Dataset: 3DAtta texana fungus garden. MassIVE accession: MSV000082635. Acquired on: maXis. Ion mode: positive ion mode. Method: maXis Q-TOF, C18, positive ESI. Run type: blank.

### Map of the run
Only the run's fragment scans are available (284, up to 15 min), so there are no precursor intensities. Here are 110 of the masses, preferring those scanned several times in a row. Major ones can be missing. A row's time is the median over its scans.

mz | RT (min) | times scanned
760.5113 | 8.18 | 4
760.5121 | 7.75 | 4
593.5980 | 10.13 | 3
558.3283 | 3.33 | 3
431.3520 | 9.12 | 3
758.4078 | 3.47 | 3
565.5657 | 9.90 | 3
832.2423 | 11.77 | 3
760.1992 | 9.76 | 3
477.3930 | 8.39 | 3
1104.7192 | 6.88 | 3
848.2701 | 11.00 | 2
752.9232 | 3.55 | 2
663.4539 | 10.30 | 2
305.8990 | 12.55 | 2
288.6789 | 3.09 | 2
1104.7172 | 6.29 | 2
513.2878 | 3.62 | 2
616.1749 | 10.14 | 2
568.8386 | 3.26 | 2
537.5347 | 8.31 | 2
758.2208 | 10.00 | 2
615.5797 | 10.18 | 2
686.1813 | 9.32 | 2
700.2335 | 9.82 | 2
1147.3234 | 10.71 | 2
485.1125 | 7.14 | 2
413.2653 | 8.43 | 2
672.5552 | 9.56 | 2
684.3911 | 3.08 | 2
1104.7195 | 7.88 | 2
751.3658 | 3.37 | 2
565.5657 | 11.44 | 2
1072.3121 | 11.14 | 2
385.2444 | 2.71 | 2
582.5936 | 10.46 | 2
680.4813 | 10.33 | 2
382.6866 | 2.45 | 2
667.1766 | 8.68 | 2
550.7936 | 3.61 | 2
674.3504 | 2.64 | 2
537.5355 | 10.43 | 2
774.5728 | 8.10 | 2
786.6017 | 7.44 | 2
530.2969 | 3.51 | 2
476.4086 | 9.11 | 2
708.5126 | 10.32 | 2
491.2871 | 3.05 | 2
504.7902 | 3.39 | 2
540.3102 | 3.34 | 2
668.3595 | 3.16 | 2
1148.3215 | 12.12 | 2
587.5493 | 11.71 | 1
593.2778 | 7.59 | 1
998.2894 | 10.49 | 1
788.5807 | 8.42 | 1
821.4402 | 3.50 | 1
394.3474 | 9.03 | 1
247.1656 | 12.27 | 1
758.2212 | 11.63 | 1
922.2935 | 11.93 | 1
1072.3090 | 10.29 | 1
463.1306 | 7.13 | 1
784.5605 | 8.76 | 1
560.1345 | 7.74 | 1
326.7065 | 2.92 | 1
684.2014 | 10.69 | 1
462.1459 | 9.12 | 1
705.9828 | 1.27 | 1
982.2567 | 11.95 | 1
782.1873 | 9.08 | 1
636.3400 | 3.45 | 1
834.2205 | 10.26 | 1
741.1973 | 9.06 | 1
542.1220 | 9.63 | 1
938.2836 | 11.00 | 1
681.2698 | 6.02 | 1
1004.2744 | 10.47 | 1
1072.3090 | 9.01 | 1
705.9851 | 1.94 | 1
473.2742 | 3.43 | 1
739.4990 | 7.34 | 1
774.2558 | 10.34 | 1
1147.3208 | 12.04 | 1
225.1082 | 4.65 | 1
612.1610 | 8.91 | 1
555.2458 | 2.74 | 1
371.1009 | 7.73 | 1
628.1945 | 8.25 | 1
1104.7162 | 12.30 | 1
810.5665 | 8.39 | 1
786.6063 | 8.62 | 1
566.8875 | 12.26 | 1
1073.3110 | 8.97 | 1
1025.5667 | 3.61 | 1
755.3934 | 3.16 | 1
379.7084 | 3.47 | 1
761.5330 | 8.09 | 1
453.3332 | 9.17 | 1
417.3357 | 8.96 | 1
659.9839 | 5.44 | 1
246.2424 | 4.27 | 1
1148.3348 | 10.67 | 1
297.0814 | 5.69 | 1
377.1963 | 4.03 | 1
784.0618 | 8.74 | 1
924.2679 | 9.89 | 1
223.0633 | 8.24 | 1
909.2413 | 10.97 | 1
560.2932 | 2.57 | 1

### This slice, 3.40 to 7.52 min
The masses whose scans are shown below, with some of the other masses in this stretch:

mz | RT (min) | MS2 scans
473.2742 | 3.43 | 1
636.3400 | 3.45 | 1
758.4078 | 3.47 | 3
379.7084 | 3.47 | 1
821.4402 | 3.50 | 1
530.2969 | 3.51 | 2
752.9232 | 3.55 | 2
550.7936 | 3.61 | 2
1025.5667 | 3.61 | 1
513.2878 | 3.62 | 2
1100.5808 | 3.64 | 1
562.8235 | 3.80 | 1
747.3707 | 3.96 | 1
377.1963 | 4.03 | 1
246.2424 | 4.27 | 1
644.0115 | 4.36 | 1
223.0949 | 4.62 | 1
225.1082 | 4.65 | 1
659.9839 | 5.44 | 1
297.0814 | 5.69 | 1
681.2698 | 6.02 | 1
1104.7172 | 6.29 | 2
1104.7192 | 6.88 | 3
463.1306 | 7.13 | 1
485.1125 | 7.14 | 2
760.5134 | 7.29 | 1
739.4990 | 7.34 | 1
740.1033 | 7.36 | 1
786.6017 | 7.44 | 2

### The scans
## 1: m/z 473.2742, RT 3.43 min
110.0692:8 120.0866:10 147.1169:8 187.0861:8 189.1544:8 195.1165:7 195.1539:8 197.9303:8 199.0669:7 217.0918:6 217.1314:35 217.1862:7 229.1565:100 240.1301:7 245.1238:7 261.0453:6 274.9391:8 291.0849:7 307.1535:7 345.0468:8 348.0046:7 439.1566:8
C25H37N4O5+; most likely C25H36N4O5 as [M+H]+. No structure assigned. Class: Polypeptides. This scan alone may not settle the call.
Fragment ions: 147.1169 C11H15+; 187.0861 C11H11N2O+; 195.1165 C15H15+; 217.0918 C7H13N4O4+; 229.1565 C14H19N3+•; 245.1238 C9H17N4O4+; 307.1535 C17H23O5+ loss of C8H14N4
Possible structures for C25H36N4O5 [M+H]+ (probability): CCC(C)C(NC(=O)C1CCCN1C(=O)C(Cc1ccccc1)NC(=O)C1CCCN1)C(=O)O (in silico) 0.15; CC(C)CC(NC(=O)C1CCCN1C(=O)C(Cc1ccccc1)NC(=O)C1CCCN1)C(=O)O (in silico) 0.03; something else 0.82

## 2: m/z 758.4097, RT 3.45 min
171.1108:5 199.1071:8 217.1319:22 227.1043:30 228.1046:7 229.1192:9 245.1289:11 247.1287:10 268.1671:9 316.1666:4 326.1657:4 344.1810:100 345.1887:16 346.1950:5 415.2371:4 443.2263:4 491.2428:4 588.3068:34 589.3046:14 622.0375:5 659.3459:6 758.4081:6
C37H56N7O10+; most likely C37H55N7O10 as [M+H]+. No structure assigned. Class: Carboxylic acids and derivatives.
Fragment ions: 199.1071 C9H15N2O3+; 227.1043 C11H11N6+; 245.1289 C14H17N2O2+; 588.3068 C34H42N3O6+; 758.4081 C37H56N7O10+ precursor
Possible structures for C37H55N7O10 [M+H]+ (probability): CC(NC(=O)C(N)C(C)C)C(=O)N1CCCC1C(=O)NC(Cc1ccccc1)C(=O)N1CCCC1C(=O)NC(CCC(=O)O)C(=O)NC(C(=O)O)C(C)C (in silico) 0.22; something else 0.78

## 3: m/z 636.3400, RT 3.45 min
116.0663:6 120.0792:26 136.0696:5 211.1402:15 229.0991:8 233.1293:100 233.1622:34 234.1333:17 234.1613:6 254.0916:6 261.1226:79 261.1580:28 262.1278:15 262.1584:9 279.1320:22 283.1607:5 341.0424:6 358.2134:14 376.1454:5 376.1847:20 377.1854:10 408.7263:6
C34H46N5O7+; most likely C34H45N5O7 as [M+H]+. No structure assigned.
Fragment ions: 211.1402 C6H19N4O4+; 233.1293 C13H17N2O2+; 254.0916 C14H12N3O2+; 261.1226 C14H17N2O3+; 283.1607 C9H23N4O6+; 376.1847 C19H26N3O5+; 377.1854 C23H25N2O3+
Possible structures for C34H45N5O7 [M+H]+ (probability): CCC(C)C(NC(=O)C(N)Cc1ccccc1)C(=O)N1CCCC1C(=O)NC(Cc1ccc(O)cc1)C(=O)N1CCCC1C(=O)O (in silico) 0.07; CC(C)CC(NC(=O)C(N)Cc1ccccc1)C(=O)N1CCCC1C(=O)NC(Cc1ccc(O)cc1)C(=O)N1CCCC1C(=O)O (in silico) 0.05; something else 0.88

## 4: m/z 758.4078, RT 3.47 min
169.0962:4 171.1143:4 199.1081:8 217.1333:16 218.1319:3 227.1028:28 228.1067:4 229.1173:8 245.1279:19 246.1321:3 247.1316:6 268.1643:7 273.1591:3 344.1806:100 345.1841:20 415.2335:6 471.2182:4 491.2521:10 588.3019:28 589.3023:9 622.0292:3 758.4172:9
C37H56N7O10+; most likely C37H55N7O10 as [M+H]+. No structure assigned. Class: Carboxylic acids and derivatives.
Fragment ions: 199.1081 C9H15N2O3+; 217.1333 C13H17N2O+; 229.1173 C10H17N2O4+; 245.1279 C14H17N2O2+; 268.1643 C13H22N3O3+; 471.2182 C19H31N6O8+; 588.3019 C29H42N5O8+ loss of C8H14N2O2
Possible structures for C37H55N7O10 [M+H]+ (probability): CC(NC(=O)C(N)C(C)C)C(=O)N1CCCC1C(=O)NC(Cc1ccccc1)C(=O)N1CCCC1C(=O)NC(CCC(=O)O)C(=O)NC(C(=O)O)C(C)C (in silico) 0.22; something else 0.78

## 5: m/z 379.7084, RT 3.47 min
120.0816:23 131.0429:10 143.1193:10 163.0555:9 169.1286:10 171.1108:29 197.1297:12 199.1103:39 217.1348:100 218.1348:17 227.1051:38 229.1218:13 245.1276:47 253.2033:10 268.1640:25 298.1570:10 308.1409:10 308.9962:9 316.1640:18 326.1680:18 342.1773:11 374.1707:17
Fragments with one fitting formula: 120.0816 C8H10N+. Possible markers: 120.0816 (phenylalanine immonium).

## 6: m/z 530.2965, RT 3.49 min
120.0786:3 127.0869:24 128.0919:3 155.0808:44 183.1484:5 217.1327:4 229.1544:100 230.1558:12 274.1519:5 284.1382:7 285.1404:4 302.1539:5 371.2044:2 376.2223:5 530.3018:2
C27H40N5O6+; most likely C27H39N5O6 as [M+H]+. No structure assigned. Class: Polypeptides.
Fragment ions: 127.0869 C6H11N2O+; 155.0808 C7H11N2O2+; 183.1484 C10H19N2O+; 229.1544 C11H21N2O3+; 284.1382 C16H18N3O2+; 376.2223 C20H30N3O4+ loss of C7H10N2O2; 530.3018 C27H40N5O6+ precursor
Possible structures for C27H39N5O6 [M+H]+ (probability): CCC(C)C(NC(=O)C1CCCN1C(=O)C(Cc1ccccc1)NC(=O)C1CCCN1C(=O)CN)C(=O)O 0.49; CC(C)CC(NC(=O)C1CCCN1C(=O)C(Cc1ccccc1)NC(=O)C1CCCN1C(=O)CN)C(=O)O 0.21; something else 0.30

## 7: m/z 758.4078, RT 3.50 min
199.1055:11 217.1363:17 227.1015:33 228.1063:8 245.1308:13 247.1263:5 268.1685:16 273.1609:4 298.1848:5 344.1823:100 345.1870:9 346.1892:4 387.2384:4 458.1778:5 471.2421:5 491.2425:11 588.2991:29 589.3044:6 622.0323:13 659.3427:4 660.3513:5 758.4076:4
C37H56N7O10+; most likely C37H55N7O10 as [M+H]+. No structure assigned. Class: Carboxylic acids and derivatives.
Fragment ions: 199.1055 C7H13N5O2+•; 227.1015 C10H15N2O4+; 245.1308 C19H17+; 268.1685 C18H22NO+; 273.1609 C16H21N2O2+; 758.4076 C37H56N7O10+ precursor
Possible structures for C37H55N7O10 [M+H]+ (probability): CC(NC(=O)C(N)C(C)C)C(=O)N1CCCC1C(=O)NC(Cc1ccccc1)C(=O)N1CCCC1C(=O)NC(CCC(=O)O)C(=O)NC(C(=O)O)C(C)C (in silico) 0.22; something else 0.78

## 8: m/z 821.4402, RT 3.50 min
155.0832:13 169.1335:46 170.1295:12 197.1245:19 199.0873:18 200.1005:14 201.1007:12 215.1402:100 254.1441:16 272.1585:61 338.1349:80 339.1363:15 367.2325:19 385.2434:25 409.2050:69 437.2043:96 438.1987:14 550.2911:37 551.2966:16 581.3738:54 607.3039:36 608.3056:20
C38H61N8O12+; most likely C38H60N8O12 as [M+H]+. No structure assigned.
Fragment ions: 169.1335 C9H17N2O+; 170.1295 C8H16N3O+; 199.0873 C12H11N2O+; 200.1005 C6H12N6O2+•; 215.1402 C13H17N3+•
Possible structures for C38H60N8O12 [M+H]+ (probability): CC(C)CC(NC(=O)C(NC(=O)C1CCCN1C(=O)C(CCC(=O)O)NC(=O)C1CCC(=O)N1)C(C)C)C(=O)NCC(=O)N1CCCC1C(=O)NC(C(=O)O)C(C)C (in silico) 0.20; something else 0.80

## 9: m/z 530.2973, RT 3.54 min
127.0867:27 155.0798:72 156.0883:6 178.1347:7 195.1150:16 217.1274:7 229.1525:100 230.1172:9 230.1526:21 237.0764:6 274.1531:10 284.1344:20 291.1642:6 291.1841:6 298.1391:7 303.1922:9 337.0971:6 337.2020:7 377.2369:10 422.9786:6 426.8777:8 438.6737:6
Best ion formula, uncertain: C27H40N5O6+.
Fragment ions: 127.0867 C6H11N2O+; 155.0798 C5H9N5O+•; 156.0883 C5H10N5O+; 230.1172 C14H16NO2+; 230.1526 C15H20NO+; 274.1531 C15H20N3O2+; 284.1344 C11H18N5O4+; 291.1642 C11H23N4O5+; 291.1841 C20H23N2+; 298.1391 C13H20N3O5+; 303.1922 C14H27N2O5+; 377.2369 C16H33N4O6+ loss of C11H7N
Possible structures for C27H39N5O6 [M+H]+ (probability): CCC(C)C(NC(=O)C1CCCN1C(=O)C(Cc1ccccc1)NC(=O)C1CCCN1C(=O)CN)C(=O)O 0.11; CC=C(NC(=O)C(C)N)C(=O)NC(Cc1ccccc1)C(=O)N1CCCC1C(=O)NC(CC(C)C)C(=O)O (in silico) 0.05; something else 0.84

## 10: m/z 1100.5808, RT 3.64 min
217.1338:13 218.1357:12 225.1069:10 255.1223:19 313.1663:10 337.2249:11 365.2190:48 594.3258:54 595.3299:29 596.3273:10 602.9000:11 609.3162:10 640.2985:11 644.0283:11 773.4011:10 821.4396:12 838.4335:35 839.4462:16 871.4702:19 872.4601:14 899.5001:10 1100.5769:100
Best ion formula, uncertain: C55H78N11O13+. This scan alone may not settle the call.
Fragment ions: 217.1338 C13H17N2O+; 225.1069 C7H17N2O6+; 313.1663 C17H21N4O2+; 1100.5769 C55H78N11O13+ precursor
Possible structures for C55H77N11O13 [M+H]+ (probability): CCC(C)C(NC(=O)C1CCCN1C(=O)CNC(=O)C1CCCN1C(=O)C(Cc1ccccc1)NC(=O)C1CCCN1C(=O)C(Cc1ccc(O)cc1)NC(=O)C(N)C(C)C)C(=O)N1CCCC1C(=O)NC(CC(N)=O)C(=O)O 0.11; something else 0.89

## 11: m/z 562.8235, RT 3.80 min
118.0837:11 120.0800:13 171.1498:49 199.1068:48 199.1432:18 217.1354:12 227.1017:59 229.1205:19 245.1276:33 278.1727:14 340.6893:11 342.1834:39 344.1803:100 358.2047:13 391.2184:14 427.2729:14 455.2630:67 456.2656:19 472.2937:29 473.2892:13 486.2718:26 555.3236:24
Fragments with one fitting formula: 171.1498 C9H19N2O+, 120.0800 C8H10N+.

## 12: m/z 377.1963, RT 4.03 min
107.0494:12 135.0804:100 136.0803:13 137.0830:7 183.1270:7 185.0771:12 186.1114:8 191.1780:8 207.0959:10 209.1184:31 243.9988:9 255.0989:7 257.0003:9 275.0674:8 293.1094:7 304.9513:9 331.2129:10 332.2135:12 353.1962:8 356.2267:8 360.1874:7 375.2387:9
Likely Bisphenol A bis(2,3-dihydroxypropyl) ether, CC(C)(c1ccc(OCC(O)CO)cc1)c1ccc(OCC(O)CO)cc1 (C21H28O6, [M+H]+).
Fragment ions: 107.0494 C7H7O+; 135.0804 C9H11O+; 191.1780 C14H23+ loss of C7H6O6
Possible structures for C21H28O6 [M+H]+ (probability): Bisphenol A bis(2,3-dihydroxypropyl) ether, CC(C)(c1ccc(OCC(O)CO)cc1)c1ccc(OCC(O)CO)cc1 0.85; something else 0.15

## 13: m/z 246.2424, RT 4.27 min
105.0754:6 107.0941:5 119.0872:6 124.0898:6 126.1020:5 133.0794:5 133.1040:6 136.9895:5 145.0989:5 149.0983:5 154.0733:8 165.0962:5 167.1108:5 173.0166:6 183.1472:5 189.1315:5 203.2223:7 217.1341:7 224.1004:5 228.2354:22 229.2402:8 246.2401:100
Not annotated.

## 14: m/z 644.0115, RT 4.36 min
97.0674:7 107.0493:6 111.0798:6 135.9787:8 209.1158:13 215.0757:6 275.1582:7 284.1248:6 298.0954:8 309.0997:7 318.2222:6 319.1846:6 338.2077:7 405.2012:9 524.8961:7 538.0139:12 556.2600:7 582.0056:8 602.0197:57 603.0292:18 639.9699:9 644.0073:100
Fragments with one fitting formula: 107.0493 C7H7O+.

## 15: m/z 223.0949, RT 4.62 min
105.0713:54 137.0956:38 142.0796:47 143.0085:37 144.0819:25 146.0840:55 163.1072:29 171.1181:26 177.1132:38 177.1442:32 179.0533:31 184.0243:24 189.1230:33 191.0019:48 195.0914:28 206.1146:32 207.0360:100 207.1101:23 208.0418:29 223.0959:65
Neutral losses: C3H2O3 to 137.0956.

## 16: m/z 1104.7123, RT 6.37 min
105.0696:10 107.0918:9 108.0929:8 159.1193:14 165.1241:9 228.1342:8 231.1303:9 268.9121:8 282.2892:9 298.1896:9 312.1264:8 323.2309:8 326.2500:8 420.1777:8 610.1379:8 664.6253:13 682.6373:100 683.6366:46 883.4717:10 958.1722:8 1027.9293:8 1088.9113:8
Best ion formula, uncertain: C54H107NO19P+.
Fragment ions: 105.0696 C8H9+; 228.1342 C8H23NO4P+; 664.6253 C42H82NO4+
Possible structures for C54H106NO19P [M+H]+ (probability): MIPC-D (C24), CCCCCCCCCCCCCCCCCCCCCC(O)C(O)C(=O)NC(COP(=O)(O)OC1C(O)C(O)C(O)C(O)C1OC1OC(CO)C(O)C(O)C1O)C(O)C(O)CCCCCCCCCCCCCC 0.29; something else 0.71

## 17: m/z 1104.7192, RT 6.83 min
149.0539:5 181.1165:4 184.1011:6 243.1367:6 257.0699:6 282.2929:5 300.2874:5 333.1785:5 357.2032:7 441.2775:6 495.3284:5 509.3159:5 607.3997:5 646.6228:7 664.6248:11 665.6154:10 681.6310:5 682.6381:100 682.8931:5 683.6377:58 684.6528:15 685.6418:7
Best ion formula, uncertain: C54H107NO19P+.
Fragment ions: 300.2874 C18H38NO2+; 357.2032 C15H34O7P+; 495.3284 C28H47O7+; 509.3159 C32H46O3P+; 646.6228 C39H85NO3P+; 664.6248 C42H82NO4+; 681.6310 C43H86O3P+
Possible structures for C54H106NO19P [M+H]+ (probability): MIPC-D (C24), CCCCCCCCCCCCCCCCCCCCCC(O)C(O)C(=O)NC(COP(=O)(O)OC1C(O)C(O)C(O)C(O)C1OC1OC(CO)C(O)C(O)C1O)C(O)C(O)CCCCCCCCCCCCCC 0.20; something else 0.80

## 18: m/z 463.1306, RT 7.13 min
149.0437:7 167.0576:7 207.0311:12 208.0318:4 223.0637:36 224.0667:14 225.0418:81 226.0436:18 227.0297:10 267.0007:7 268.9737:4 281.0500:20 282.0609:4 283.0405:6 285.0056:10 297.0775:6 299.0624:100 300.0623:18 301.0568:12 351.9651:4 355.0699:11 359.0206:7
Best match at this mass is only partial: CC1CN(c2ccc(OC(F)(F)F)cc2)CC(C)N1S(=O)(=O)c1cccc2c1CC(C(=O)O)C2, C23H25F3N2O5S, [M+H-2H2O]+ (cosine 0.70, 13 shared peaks).

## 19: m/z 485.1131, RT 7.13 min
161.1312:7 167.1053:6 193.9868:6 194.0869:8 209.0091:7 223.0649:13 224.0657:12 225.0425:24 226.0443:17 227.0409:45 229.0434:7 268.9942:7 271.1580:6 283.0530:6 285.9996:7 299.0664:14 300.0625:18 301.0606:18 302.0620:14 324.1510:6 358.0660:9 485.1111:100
Best ion formula, uncertain: C23H21F3N2NaO3S+. Another ion of the same compound would help confirm this.
Fragment ions: 161.1312 C12H17+; 224.0657 C10H10F3NNa+; 485.1111 C23H21F3N2NaO3S+ precursor

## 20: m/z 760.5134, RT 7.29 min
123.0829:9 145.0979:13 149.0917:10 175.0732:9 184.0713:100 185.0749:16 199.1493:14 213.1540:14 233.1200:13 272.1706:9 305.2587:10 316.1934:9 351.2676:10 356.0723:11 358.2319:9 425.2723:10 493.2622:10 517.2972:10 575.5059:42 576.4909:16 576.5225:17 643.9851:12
Lipid: PS 34:2 (C40H74NO10P, [M+H]+). Only the total of carbons and double bonds is known.
Fragment ions: 233.1200 C17H15N+•; 575.5059 C37H67O4+ loss of C3H8NO6P

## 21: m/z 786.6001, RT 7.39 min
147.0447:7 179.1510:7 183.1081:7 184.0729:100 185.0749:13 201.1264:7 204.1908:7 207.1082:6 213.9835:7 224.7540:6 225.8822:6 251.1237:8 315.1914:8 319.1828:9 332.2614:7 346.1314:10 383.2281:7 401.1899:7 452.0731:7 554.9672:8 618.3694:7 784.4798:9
Level 3: PC 36:2 | C44H84NO8P | [M+H]+. Only the total of carbons and double bonds is known.
Fragment ions: 147.0447 C9H7O2+; 184.0729 C5H15NO4P+; 201.1264 C14H17O+; 315.1914 C13H32O6P+; 346.1314 C19H23O4P+•

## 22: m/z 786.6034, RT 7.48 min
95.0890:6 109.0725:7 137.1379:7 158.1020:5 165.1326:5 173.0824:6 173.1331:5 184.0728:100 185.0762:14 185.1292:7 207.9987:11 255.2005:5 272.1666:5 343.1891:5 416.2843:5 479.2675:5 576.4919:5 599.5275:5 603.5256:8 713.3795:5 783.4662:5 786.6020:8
Lipid: PC 36:2 (C44H84NO8P, [M+H]+).
Fragment ions: 173.1331 C13H17+; 184.0728 C5H15NO4P+; 786.6020 C44H85NO8P+ precursor

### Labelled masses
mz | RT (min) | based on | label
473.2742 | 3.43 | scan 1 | probably C25H36N4O5 [M+H]+
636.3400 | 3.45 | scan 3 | probably C34H45N5O7 [M+H]+
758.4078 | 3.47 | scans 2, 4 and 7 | probably C37H55N7O10 [M+H]+
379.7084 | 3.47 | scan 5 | unlabelled
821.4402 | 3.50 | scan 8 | probably C38H60N8O12 [M+H]+
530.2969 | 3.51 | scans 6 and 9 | probably C27H39N5O6 [M+H]+
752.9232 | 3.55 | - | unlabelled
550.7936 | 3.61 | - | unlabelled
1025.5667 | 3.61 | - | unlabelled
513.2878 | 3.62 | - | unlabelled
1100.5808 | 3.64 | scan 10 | tentatively C55H78N11O13+
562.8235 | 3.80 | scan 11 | unlabelled
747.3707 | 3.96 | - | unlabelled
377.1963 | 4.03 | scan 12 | likely Bisphenol A bis(2,3-dihydroxypropyl) ether, C21H28O6 [M+H]+, usually a lab contaminant
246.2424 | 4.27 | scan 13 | unlabelled
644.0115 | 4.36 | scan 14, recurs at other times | unlabelled (perhaps background, or a peak's tail)
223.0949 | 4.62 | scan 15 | unlabelled
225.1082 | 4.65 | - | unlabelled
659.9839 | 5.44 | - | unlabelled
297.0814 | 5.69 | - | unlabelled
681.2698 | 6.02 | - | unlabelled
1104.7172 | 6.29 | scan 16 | tentatively C54H107NO19P+
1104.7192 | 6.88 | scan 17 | tentatively C54H107NO19P+
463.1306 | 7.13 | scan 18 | unlabelled
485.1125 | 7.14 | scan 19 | tentatively C23H21F3N2NaO3S+
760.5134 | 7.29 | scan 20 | PS 34:2, C40H74NO10P [M+H]+
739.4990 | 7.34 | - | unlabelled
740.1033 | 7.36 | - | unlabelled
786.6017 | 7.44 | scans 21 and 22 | PC 36:2, C44H84NO8P [M+H]+